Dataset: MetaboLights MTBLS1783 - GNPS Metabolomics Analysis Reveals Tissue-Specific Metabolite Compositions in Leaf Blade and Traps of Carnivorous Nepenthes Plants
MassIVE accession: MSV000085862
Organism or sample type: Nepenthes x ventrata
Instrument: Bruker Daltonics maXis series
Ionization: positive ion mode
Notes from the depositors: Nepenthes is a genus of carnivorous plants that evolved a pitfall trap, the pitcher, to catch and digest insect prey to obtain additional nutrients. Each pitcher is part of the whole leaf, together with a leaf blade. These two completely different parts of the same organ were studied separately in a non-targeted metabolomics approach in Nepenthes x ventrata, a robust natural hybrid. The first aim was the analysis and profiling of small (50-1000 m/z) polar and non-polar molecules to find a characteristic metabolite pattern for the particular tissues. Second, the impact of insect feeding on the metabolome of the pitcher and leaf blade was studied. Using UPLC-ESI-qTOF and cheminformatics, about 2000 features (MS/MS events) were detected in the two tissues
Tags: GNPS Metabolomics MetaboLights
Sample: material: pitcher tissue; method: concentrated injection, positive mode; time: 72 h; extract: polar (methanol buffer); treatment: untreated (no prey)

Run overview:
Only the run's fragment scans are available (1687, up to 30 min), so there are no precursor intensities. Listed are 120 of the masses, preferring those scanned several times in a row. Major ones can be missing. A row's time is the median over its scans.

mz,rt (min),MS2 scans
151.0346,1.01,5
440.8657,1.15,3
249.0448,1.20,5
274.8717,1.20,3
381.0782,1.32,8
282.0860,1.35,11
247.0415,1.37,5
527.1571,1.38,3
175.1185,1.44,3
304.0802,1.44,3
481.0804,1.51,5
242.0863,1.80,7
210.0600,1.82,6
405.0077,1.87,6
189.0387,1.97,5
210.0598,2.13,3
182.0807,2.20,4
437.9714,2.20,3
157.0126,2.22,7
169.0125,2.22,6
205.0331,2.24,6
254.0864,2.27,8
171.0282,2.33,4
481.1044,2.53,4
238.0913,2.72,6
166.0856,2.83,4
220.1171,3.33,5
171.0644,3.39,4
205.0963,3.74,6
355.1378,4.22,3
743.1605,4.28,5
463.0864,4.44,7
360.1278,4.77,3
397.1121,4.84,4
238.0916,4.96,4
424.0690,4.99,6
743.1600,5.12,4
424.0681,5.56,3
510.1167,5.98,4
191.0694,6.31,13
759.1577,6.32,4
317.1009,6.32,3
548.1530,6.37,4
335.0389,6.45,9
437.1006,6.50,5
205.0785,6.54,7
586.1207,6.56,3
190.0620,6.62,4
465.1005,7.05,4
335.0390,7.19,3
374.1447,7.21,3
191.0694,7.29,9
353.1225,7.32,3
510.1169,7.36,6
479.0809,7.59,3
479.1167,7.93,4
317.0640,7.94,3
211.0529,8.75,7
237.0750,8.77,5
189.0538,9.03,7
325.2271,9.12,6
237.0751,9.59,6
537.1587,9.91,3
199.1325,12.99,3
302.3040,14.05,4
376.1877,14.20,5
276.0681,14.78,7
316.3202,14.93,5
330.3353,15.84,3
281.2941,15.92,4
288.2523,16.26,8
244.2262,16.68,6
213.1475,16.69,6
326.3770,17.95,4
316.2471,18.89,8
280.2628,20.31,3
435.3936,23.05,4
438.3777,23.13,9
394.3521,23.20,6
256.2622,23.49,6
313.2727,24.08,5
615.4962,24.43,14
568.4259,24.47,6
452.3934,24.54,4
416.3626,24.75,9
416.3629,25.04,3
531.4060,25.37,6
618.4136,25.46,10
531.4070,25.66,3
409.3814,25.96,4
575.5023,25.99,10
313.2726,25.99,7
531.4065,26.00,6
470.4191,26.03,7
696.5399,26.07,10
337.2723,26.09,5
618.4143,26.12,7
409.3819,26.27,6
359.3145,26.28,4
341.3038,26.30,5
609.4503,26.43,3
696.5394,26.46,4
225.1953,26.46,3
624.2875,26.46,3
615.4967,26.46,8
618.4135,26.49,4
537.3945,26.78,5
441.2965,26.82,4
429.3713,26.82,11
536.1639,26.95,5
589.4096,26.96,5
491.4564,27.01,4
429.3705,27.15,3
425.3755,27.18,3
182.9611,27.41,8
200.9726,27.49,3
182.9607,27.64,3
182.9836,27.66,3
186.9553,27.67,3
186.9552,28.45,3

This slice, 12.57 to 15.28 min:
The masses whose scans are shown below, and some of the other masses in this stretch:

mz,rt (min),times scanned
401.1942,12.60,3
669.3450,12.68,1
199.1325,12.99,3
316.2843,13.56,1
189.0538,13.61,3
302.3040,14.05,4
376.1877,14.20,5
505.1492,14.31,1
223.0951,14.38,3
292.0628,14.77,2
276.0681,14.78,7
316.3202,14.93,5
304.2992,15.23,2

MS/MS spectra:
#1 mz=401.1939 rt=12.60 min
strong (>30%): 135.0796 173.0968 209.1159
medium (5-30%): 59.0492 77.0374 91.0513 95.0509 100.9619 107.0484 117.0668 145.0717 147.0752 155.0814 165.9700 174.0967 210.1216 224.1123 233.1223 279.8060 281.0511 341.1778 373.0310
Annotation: Ion C23H29O6+, likely [M+H]+ of C23H28O6; structure open. This scan alone may not settle the call.
Peaks: m/z 59.0492 C3H7O+ | m/z 77.0374 C6H5+ | m/z 107.0484 C7H7O+ | m/z 135.0796 C9H11O+ | m/z 173.0968 C12H13O+ | m/z 209.1159 C12H17O3+

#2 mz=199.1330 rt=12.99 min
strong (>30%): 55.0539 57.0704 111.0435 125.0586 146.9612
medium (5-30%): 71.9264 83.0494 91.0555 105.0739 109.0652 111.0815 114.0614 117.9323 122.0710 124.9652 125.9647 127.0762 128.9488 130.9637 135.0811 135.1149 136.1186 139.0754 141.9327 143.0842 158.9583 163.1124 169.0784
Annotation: Ion C11H19O3+, likely [M+H]+ of C11H18O3; structure open.
Peaks: m/z 55.0539 C4H7+ | m/z 57.0704 C4H9+ | m/z 83.0494 C5H7O+ | m/z 109.0652 C7H9O+ | m/z 111.0435 C6H7O2+ | m/z 125.0586 C7H9O2+ | m/z 127.0762 C7H11O2+ | m/z 135.0811 C9H11O+ | m/z 139.0754 C8H11O2+ | m/z 163.1124 C11H15O+

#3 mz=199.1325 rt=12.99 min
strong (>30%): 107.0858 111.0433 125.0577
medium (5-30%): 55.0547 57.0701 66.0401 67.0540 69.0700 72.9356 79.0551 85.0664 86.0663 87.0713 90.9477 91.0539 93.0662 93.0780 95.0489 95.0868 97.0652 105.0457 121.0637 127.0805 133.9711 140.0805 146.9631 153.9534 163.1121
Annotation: Ion C11H19O3+, likely [M+H]+ of C11H18O3; structure open.
Ranked candidates for C11H18O3 [M+H]+: CCCCC(O)CC1=CC(C)OC1=O (in silico) 5% | 3-hexylidene-4-hydroxy-5-methyloxolan-2-one, CCCCCC=C1C(=O)OC(C)C1O 3% | CC1=C(CCCCC(C)O)COC1=O (in silico) 3% | not listed 89%
Peaks: m/z 55.0547 C4H7+ | m/z 57.0701 C4H9+ | m/z 67.0540 C5H7+ | m/z 69.0700 C5H9+ | m/z 79.0551 C6H7+ | m/z 91.0539 C7H7+ | m/z 95.0489 C6H7O+ | m/z 97.0652 C6H9O+ | m/z 107.0858 C8H11+ | m/z 111.0433 C6H7O2+ | m/z 121.0637 C8H9O+ | m/z 163.1121 C11H15O+

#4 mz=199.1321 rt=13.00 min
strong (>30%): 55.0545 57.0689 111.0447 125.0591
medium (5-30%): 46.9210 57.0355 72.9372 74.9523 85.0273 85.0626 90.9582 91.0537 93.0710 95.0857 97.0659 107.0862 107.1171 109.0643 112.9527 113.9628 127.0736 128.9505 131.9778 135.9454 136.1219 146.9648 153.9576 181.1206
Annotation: Ion formula C11H19O3+; adduct and structure open.
Peaks: m/z 55.0545 C4H7+ | m/z 57.0689 C4H9+ | m/z 85.0273 C4H5O2+ | m/z 91.0537 C7H7+ | m/z 95.0857 C7H11+ | m/z 107.0862 C8H11+ | m/z 109.0643 C7H9O+ | m/z 111.0447 C6H7O2+ | m/z 125.0591 C7H9O2+ | m/z 181.1206 C11H17O2+

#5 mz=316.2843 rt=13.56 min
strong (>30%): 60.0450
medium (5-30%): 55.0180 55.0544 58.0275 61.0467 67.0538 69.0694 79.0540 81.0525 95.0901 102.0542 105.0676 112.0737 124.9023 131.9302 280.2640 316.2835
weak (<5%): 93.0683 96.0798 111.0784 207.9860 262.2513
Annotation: Ion formula C18H38NO3+; adduct and structure open.
Peaks: m/z 55.0180 C3H3O+ | m/z 55.0544 C4H7+ | m/z 58.0275 C2H4NO+ | m/z 60.0450 C2H6NO+ | m/z 67.0538 C5H7+ | m/z 69.0694 C5H9+ | m/z 79.0540 C6H7+ | m/z 96.0798 C6H10N+ | m/z 102.0542 C4H8NO2+ | m/z 262.2513 C18H32N+ | m/z 280.2640 C18H34NO+ | m/z 316.2835 C18H38NO3+ (precursor)

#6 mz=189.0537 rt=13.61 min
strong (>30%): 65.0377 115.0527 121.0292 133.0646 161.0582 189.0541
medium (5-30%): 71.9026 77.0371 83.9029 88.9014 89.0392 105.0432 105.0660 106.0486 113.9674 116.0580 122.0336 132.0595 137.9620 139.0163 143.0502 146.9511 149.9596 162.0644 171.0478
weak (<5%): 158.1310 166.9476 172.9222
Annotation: [M+H]+ of C11H8O3; a weak lead is Plumbagin, CC1=CC(=O)c2c(O)cccc2C1=O or something close to it. This scan alone may not settle the call.
Ranked candidates for C11H8O3 [M+H]+: Plumbagin, CC1=CC(=O)c2c(O)cccc2C1=O 30% | Isoplumbagin, CC1=CC(=O)c2cccc(O)c2C1=O 6% | not listed 64%
Peaks: m/z 65.0377 C5H5+ | m/z 89.0392 C7H5+ | m/z 115.0527 C9H7+ | m/z 121.0292 C7H5O2+ | m/z 133.0646 C9H9O+ | m/z 161.0582 C10H9O2+ | m/z 189.0541 C11H9O3+ (precursor)

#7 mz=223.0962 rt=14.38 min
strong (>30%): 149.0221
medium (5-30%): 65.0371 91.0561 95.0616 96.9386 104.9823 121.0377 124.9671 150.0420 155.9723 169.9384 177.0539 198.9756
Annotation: Likely Diethyl phthalate, CCOC(=O)c1ccccc1C(=O)OCC (C12H14O4, [M+H]+). Class: Benzene and substituted derivatives. This scan alone may not settle the call.
Ranked candidates for C12H14O4 [M+H]+: Diethyl phthalate, CCOC(=O)c1ccccc1C(=O)OCC 80% | not listed 20%
Peaks: m/z 65.0371 C5H5+ | m/z 149.0221 C8H5O3+ | m/z 177.0539 C10H9O3+

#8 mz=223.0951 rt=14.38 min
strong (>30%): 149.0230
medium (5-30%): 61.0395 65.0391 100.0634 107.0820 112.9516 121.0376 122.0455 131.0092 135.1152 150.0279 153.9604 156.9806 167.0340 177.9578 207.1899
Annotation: Ion C12H15O4+, likely [M+H]+ of C12H14O4; structure open. Class: Benzene and substituted derivatives.
Ranked candidates for C12H14O4 [M+H]+: Monobutyl phthalate, CCCCOC(=O)c1ccccc1C(=O)O 13% | Diethyl phthalate, CCOC(=O)c1ccccc1C(=O)OCC 5% | not listed 82%
Peaks: m/z 65.0391 C5H5+ | m/z 135.1152 C10H15+ | m/z 149.0230 C8H5O3+ | m/z 167.0340 C8H7O4+

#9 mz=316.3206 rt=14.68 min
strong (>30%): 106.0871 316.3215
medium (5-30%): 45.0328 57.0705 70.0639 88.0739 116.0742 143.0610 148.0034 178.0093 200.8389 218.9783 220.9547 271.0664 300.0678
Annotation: Ion formula C19H42NO2+; adduct and structure open. This scan alone may not settle the call.

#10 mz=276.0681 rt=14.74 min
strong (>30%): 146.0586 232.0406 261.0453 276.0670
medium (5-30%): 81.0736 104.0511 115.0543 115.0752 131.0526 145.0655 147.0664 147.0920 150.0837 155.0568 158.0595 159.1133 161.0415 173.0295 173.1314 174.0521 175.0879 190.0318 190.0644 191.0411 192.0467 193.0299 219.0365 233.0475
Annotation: Tentative composition C14H14NO3S+.
Peaks: m/z 115.0543 C9H7+ | m/z 145.0655 C10H9O+ | m/z 146.0586 C9H8NO+ | m/z 155.0568 C7H9NO3+• | m/z 158.0595 C10H8NO+ | m/z 161.0415 C10H9S+ | m/z 190.0318 C10H8NOS+ | m/z 190.0644 C14H8N+ | m/z 193.0299 C10H9O2S+ | m/z 232.0406 C12H10NO2S+ | m/z 261.0453 C13H11NO3S+• | m/z 276.0670 C14H14NO3S+ (precursor)

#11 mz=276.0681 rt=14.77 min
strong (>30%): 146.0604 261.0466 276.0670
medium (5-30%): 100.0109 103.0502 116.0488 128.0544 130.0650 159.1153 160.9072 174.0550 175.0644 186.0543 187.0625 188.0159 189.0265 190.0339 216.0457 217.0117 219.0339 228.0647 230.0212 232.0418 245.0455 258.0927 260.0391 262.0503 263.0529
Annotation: Ion C14H14NO3S+, likely [M+H]+ of C14H13NO3S; structure open.
Peaks: m/z 116.0488 C8H6N+ | m/z 130.0650 C9H8N+ | m/z 146.0604 C9H8NO+ | m/z 174.0550 C10H8NO2+ | m/z 186.0543 C11H8NO2+ | m/z 188.0159 C10H6NOS+ | m/z 216.0457 C12H10NOS+ | m/z 219.0339 C11H9NO2S+• | m/z 228.0647 C13H10NO3+ | m/z 232.0418 C12H10NO2S+ | m/z 261.0466 C13H11NO3S+• | m/z 276.0670 C14H14NO3S+ (precursor)

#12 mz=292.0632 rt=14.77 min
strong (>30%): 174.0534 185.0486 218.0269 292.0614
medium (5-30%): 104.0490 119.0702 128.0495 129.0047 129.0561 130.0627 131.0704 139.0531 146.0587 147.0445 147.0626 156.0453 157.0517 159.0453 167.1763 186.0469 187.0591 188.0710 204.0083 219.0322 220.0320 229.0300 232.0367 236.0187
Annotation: Ion C14H14NO4S+, likely [M+H]+ of C14H13NO4S; structure open. This scan alone may not settle the call.
Ranked candidates for C14H13NO4S [M+H]+: COC(=O)CSc1nc2cc3c(cc2cc1C)OCO3 35% | not listed 65%
Peaks: m/z 104.0490 C7H6N+ | m/z 128.0495 C9H6N+ | m/z 129.0047 C4H3NO4+• | m/z 139.0531 C11H7+ | m/z 146.0587 C9H8NO+ | m/z 147.0445 C9H7O2+ | m/z 174.0534 C10H8NO2+ | m/z 185.0486 C8H11NO2S+• | m/z 188.0710 C11H10NO2+ | m/z 218.0269 C11H8NO2S+ | m/z 229.0300 C13H9O2S+ | m/z 292.0614 C14H14NO4S+ (precursor)

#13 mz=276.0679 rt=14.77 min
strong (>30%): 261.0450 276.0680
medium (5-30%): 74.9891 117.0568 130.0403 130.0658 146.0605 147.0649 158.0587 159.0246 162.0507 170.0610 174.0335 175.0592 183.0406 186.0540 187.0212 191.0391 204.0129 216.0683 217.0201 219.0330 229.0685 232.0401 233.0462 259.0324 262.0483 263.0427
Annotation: Tentative composition C14H14NO3S+.
Peaks: m/z 74.9891 C2H3OS+ | m/z 130.0658 C9H8N+ | m/z 146.0605 C9H8NO+ | m/z 158.0587 C10H8NO+ | m/z 186.0540 C11H8NO2+ | m/z 187.0212 C11H7OS+ | m/z 219.0330 C11H9NO2S+• | m/z 261.0450 C13H11NO3S+• | m/z 276.0680 C14H14NO3S+ (precursor)

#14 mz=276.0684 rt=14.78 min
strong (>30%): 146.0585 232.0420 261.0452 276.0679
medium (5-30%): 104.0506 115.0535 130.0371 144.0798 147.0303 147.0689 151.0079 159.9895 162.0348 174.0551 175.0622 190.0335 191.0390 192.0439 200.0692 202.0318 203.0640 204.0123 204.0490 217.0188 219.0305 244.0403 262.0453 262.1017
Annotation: Tentative composition C14H14NO3S+.
Peaks: m/z 115.0535 C9H7+ | m/z 144.0798 C10H10N+ | m/z 146.0585 C9H8NO+ | m/z 147.0303 C8H5NO2+• | m/z 174.0551 C10H8NO2+ | m/z 175.0622 C10H9NO2+• | m/z 191.0390 C10H9NOS+• | m/z 200.0692 C12H10NO2+ | m/z 202.0318 C11H8NOS+ | m/z 204.0123 C10H6NO2S+ | m/z 217.0188 C11H7NO2S+• | m/z 232.0420 C12H10NO2S+ | m/z 244.0403 C13H10NO2S+ | m/z 261.0452 C13H11NO3S+• | m/z 276.0679 C14H14NO3S+ (precursor)

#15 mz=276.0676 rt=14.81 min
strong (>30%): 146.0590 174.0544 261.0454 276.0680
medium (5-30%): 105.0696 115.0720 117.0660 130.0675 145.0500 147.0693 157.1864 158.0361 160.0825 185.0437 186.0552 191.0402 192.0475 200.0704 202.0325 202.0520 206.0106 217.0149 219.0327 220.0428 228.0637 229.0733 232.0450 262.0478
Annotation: Tentative composition C14H14NO3S+.
Peaks: m/z 105.0696 C8H9+ | m/z 146.0590 C9H8NO+ | m/z 174.0544 C10H8NO2+ | m/z 186.0552 C11H8NO2+ | m/z 191.0402 C10H9NOS+• | m/z 192.0475 C10H10NOS+ | m/z 200.0704 C12H10NO2+ | m/z 202.0325 C11H8NOS+ | m/z 219.0327 C11H9NO2S+• | m/z 220.0428 C11H10NO2S+ | m/z 228.0637 C13H10NO3+ | m/z 261.0454 C13H11NO3S+• | m/z 276.0680 C14H14NO3S+ (precursor)

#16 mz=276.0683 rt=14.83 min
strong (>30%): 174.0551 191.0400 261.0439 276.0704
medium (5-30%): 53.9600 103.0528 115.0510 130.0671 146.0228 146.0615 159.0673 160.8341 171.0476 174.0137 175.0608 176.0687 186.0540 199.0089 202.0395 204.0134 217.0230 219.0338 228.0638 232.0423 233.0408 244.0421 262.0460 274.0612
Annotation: Tentative composition C14H14NO3S+.
Peaks: m/z 103.0528 C8H7+ | m/z 171.0476 C8H11O2S+ | m/z 174.0551 C10H8NO2+ | m/z 176.0687 C10H10NO2+ | m/z 186.0540 C11H8NO2+ | m/z 191.0400 C10H9NOS+• | m/z 219.0338 C11H9NO2S+• | m/z 228.0638 C13H10NO3+ | m/z 232.0423 C12H10NO2S+ | m/z 244.0421 C13H10NO2S+ | m/z 261.0439 C13H11NO3S+• | m/z 276.0704 C14H14NO3S+ (precursor)

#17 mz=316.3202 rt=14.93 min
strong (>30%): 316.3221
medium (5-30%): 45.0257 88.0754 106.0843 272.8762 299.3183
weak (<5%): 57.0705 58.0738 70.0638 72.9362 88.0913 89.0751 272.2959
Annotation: Ion C19H42NO2+, likely [M+H]+ of C19H41NO2; structure open.
Ranked candidates: 2-[2-hydroxyethyl(pentadecyl)amino]ethanol, CCCCCCCCCCCCCCCN(CCO)CCO as [M+H]+ 34% | FA 19:0, CCCCCCCCCCCCCCCCCCC(=O)O as [M+NH4]+ 14% | Methyl stearate, CCCCCCCCCCCCCCCCCC(=O)OC as [M+NH4]+ 11% | not listed 41%
Peaks: m/z 57.0705 C4H9+ | m/z 70.0638 C4H8N+ | m/z 88.0754 C4H10NO+ | m/z 272.2959 C17H38NO+ | m/z 316.3221 C19H42NO2+ (precursor)

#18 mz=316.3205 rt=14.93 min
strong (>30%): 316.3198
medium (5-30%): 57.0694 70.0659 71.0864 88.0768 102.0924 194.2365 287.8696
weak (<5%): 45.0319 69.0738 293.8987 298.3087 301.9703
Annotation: Tentative composition C19H42NO2+. This scan alone may not settle the call.

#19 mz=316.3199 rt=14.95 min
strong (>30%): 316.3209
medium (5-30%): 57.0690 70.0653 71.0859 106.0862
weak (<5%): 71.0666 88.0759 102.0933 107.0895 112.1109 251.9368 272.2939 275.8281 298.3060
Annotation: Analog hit: Lauryldiethanolamine | CCCCCCCCCCCCN(CCO)CCO | [M+H]+ | delta +42.0470 | +C3H6. Likely C19H41NO2, observed as [M+H]+. The formula is firmer than the structure.
Peaks: m/z 57.0690 C4H9+ | m/z 70.0653 C4H8N+ | m/z 71.0859 C5H11+ | m/z 88.0759 C4H10NO+ | m/z 106.0862 C4H12NO2+ | m/z 112.1109 C7H14N+ | m/z 272.2939 C17H38NO+ | m/z 316.3209 C19H42NO2+ (precursor)

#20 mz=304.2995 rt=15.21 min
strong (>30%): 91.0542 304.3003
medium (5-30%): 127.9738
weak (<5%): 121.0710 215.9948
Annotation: Ion formula C21H38N+; adduct and structure open. Class: Benzene and substituted derivatives.
Peaks: m/z 91.0542 C7H7+ | m/z 304.3003 C21H38N+ (precursor)

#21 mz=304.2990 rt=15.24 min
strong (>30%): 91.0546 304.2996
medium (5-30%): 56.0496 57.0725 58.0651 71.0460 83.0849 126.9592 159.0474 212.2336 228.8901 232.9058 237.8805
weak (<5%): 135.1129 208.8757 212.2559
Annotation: Ion formula C21H38N+; adduct and structure open. Class: Benzene and substituted derivatives. This scan alone may not settle the call.
Peaks: m/z 56.0496 C3H6N+ | m/z 58.0651 C3H8N+ | m/z 83.0849 C6H11+ | m/z 91.0546 C7H7+ | m/z 304.2996 C21H38N+ (precursor)

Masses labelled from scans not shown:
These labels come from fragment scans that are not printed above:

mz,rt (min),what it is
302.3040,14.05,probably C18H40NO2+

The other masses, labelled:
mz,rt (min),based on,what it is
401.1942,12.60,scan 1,probably C23H28O6 [M+H]+
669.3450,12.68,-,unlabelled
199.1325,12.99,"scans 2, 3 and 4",probably C11H18O3 [M+H]+
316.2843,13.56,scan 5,C18H38NO3+
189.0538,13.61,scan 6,"tentatively Plumbagin or an isomer, C11H8O3 [M+H]+"
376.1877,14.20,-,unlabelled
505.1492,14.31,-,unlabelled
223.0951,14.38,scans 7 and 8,"likely Diethyl phthalate, C12H14O4 [M+H]+, usually a lab contaminant"
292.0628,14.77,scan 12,probably C14H13NO4S [M+H]+
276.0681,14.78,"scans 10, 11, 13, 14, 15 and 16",probably C14H13NO3S [M+H]+
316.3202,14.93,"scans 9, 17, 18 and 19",probably C19H41NO2 [M+H]+
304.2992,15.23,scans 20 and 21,C21H38N+